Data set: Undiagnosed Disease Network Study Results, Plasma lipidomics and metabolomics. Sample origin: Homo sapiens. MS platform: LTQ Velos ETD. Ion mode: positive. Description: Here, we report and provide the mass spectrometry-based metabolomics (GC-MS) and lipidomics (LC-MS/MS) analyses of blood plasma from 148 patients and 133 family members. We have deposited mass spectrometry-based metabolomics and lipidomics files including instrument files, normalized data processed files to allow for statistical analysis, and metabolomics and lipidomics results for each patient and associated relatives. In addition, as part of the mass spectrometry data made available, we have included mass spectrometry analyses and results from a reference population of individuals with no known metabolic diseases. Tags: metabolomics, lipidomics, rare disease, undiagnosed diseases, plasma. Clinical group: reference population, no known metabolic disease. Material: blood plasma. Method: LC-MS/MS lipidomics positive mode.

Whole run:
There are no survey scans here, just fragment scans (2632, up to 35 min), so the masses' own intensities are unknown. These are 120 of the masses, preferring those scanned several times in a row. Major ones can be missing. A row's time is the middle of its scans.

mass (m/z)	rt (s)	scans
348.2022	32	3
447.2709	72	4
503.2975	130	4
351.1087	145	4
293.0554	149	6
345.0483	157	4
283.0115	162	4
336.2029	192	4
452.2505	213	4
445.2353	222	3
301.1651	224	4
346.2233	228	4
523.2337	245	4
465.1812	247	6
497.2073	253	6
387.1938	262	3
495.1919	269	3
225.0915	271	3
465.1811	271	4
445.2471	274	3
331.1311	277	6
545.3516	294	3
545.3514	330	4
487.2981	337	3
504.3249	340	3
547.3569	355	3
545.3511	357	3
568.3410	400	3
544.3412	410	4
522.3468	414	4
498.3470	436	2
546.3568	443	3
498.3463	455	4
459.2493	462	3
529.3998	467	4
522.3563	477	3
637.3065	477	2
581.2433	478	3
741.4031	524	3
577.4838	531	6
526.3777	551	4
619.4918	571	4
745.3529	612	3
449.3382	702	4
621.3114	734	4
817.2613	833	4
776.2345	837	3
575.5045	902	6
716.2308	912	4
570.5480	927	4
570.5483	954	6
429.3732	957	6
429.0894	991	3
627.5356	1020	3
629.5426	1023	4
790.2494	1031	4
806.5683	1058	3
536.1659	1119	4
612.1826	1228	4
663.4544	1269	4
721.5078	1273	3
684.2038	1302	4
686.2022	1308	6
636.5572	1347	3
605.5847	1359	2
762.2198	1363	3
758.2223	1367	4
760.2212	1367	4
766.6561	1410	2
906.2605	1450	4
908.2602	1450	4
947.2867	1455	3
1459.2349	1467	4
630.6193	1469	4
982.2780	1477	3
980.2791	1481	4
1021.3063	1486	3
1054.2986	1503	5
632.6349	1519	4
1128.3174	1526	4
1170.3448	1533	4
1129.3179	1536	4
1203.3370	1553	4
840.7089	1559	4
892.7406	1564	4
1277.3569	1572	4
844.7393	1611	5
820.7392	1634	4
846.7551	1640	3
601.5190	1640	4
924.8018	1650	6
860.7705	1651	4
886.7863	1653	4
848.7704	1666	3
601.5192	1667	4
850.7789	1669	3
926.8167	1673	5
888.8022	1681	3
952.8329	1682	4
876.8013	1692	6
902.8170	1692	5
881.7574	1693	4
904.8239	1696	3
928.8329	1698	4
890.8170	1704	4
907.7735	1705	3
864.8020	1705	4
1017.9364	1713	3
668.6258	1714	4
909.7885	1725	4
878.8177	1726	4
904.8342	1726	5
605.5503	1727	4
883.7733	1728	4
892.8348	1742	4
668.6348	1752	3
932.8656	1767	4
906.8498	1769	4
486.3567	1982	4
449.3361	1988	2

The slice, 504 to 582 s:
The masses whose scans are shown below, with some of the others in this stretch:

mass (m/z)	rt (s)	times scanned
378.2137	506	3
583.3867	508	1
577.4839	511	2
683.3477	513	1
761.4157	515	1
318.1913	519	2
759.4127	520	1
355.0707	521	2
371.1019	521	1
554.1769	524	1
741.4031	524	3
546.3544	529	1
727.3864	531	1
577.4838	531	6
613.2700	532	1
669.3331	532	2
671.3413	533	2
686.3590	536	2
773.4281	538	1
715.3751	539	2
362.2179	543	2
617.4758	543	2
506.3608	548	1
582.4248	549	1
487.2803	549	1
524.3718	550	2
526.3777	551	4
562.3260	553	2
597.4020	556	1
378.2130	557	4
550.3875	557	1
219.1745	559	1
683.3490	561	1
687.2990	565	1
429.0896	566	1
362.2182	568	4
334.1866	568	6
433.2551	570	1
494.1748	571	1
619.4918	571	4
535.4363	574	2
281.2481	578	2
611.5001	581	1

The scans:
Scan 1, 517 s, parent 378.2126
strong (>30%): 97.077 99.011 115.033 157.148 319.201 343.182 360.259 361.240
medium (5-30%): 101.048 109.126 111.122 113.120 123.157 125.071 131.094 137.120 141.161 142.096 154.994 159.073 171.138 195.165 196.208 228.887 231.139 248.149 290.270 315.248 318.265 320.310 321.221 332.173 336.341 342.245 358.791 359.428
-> Best ion formula, uncertain: C17H32NO8+. This scan alone may not settle the call. Much of the strong signal is not assigned to this ion.

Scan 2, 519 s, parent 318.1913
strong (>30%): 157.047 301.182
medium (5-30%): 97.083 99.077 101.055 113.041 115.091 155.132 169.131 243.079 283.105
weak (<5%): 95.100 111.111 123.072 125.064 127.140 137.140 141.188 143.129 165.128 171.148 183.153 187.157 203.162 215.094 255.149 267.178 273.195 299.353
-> The ion is C15H28NO6+. This scan alone may not settle the call. Much of the strong signal is not assigned to this ion.

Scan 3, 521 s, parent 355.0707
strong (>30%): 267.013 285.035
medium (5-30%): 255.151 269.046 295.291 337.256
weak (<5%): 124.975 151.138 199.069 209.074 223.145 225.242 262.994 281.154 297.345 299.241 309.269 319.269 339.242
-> Reads as siloxane background ion. This scan alone may not settle the call.

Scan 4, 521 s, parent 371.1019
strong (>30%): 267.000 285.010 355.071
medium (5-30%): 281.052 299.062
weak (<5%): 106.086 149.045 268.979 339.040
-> Reads as siloxane background ion. This scan alone may not settle the call.

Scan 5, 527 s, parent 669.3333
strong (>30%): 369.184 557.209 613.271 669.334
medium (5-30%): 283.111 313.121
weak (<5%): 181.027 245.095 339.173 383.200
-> Neutral losses: C4H8 to 613.271. Formula candidates: C34H55O9P2+, score 0.17. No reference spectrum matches.

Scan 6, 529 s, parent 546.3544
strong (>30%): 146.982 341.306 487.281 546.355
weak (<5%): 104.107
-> Likely the lipid LPC 18:0 (C26H54NO7P, [M+Na]+).
Annotated peaks: 146.982 C2H5NaO4P+ | 341.306 C21H41O3+ | 487.281 C23H45NaO7P+ | 546.355 C26H54NNaO7P+ (precursor)

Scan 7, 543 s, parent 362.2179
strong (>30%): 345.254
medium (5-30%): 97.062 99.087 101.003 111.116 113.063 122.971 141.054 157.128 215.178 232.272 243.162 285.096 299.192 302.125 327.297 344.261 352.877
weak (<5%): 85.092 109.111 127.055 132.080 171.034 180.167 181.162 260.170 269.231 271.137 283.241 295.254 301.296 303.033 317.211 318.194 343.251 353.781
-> The ion is C17H32NO7+. This scan alone may not settle the call.

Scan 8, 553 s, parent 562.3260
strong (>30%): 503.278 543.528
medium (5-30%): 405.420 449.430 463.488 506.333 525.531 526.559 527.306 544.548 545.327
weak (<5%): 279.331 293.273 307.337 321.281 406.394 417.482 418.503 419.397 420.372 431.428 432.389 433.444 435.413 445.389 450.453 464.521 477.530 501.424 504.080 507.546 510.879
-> A weak lead: LPC 18:0, C26H54NO7P, [M+K]+. This scan alone may not settle the call.

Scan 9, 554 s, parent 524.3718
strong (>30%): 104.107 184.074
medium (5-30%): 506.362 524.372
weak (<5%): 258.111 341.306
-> Elutes with scan 8, and the two masses fit one molecule, C26H54NO7P, as [M+K]+ there and [M+H]+ here. LPC 18:0, C26H54NO7P, [M+H]+; lysophosphatidylcholine by its class-specific fragments.
Annotated peaks: 104.107 C5H14NO+ | 184.074 C5H15NO4P+ | 506.362 C26H53NO6P+ | 524.372 C26H55NO7P+ (precursor)

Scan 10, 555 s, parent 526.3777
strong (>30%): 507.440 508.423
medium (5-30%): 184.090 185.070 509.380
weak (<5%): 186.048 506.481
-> Best ion formula, uncertain: C26H55NO7P+. The selected precursor is its M+2 isotope peak.

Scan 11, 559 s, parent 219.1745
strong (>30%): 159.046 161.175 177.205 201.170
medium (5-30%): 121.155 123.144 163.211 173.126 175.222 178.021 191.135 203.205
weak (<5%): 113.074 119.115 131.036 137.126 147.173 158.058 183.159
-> The ion is C15H23O+. This scan alone may not settle the call. Much of the strong signal is not assigned to this ion.

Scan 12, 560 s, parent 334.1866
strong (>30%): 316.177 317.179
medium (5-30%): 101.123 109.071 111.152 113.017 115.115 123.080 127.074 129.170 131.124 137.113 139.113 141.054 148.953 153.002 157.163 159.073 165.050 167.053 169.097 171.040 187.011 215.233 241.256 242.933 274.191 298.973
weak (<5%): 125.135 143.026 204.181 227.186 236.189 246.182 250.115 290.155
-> Neutral losses: H2O to 316.177. No confident formula. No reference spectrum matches.

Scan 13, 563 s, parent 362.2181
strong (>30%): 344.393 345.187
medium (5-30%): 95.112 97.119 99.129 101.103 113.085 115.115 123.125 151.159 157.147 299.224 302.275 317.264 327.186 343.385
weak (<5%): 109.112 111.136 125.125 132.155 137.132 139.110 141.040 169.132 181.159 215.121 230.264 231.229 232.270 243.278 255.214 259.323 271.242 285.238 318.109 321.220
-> The ion is C17H32NO7+. This scan alone may not settle the call.

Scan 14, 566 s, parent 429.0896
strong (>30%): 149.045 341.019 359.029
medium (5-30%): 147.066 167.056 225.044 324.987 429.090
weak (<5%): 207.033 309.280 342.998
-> Reads as siloxane background ion.

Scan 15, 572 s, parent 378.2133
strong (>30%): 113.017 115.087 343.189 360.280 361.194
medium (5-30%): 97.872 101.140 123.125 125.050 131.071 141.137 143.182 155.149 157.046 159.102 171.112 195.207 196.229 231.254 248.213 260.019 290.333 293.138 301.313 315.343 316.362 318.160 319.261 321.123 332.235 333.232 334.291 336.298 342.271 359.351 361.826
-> By mass alone: 159.102 C8H15O3+, 131.071 C6H11O3+, 115.087 C5H11N2O+. No confident formula. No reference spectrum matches.

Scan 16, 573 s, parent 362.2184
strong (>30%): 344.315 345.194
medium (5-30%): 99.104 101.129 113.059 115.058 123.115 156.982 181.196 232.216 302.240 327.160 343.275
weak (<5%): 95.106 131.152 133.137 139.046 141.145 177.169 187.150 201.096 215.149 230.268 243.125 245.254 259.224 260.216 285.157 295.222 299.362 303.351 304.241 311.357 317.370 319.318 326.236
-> The ion is C17H32NO7+. This scan alone may not settle the call.

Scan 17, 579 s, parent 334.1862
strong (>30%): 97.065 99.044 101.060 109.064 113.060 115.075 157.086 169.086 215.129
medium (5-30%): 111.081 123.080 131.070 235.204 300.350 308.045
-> Likely formula C15H24O7 ([M+NH4]+, ion C15H28NO7+). This scan alone may not settle the call.
Annotated peaks: 97.065 C6H9O+ | 99.044 C5H7O2+ | 101.060 C5H9O2+ | 109.064 C7H9O+ | 111.081 C7H11O+ | 113.060 C6H9O2+ | 115.075 C6H11O2+ | 123.080 C8H11O+ | 131.070 C6H11O3+ | 157.086 C8H13O3+ | 169.086 C9H13O3+ | 215.129 C11H19O4+

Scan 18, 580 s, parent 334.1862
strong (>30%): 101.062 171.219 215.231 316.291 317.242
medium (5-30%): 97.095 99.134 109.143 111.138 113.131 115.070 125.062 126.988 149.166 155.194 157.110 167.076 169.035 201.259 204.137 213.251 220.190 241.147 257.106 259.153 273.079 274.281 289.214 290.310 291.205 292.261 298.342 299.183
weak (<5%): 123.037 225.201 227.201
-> The ion is C15H28NO7+. This scan alone may not settle the call. Much of the strong signal is not assigned to this ion.

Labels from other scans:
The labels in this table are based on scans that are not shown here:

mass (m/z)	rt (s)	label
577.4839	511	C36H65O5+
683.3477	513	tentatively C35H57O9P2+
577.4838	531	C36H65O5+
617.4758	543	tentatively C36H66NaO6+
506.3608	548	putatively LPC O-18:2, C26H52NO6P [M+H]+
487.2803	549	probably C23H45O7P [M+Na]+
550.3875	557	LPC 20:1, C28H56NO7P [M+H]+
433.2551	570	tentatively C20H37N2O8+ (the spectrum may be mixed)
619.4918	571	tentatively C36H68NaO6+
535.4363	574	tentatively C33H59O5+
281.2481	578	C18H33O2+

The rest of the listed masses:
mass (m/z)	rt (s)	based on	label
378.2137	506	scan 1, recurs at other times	tentatively C17H32NO8+ (the spectrum may be mixed) (perhaps background, or a peak's tail)
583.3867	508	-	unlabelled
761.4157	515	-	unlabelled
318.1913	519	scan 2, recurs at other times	probably C15H28NO6+ (the spectrum may be mixed) (perhaps background, or a peak's tail)
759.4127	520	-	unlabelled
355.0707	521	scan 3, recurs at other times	probably a siloxane background ion (perhaps background, or a peak's tail)
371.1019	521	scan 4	probably a siloxane background ion
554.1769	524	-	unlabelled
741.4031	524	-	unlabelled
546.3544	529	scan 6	likely LPC 18:0, C26H54NO7P [M+Na]+
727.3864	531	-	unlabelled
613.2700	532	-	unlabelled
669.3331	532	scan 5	unlabelled
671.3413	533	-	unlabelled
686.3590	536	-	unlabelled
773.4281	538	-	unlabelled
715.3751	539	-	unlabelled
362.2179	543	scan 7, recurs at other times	probably C17H32NO7+ (perhaps background, or a peak's tail)
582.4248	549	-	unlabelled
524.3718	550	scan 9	LPC 18:0, C26H54NO7P [M+H]+
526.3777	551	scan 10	perhaps an isotope peak of C26H55NO7P+
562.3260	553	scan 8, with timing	probably [M+K]+ of the molecule that gives 524.3718 (LPC 18:0)
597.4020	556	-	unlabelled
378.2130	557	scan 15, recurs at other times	unlabelled (perhaps background, or a peak's tail)
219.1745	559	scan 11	probably C15H23O+ (the spectrum may be mixed)
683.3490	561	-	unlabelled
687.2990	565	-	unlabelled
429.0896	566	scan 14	probably a siloxane background ion
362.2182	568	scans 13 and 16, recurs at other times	probably C17H32NO7+ (perhaps background, or a peak's tail)
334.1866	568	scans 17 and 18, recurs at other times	probably C15H24O7 [M+NH4]+ (perhaps background, or a peak's tail)
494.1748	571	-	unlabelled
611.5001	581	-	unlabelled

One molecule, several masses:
- At 550 s, 2 masses probably come from one molecule, LPC 18:0 (C26H54NO7P): 524.3718 [M+H]+ and 562.3260 [M+K]+.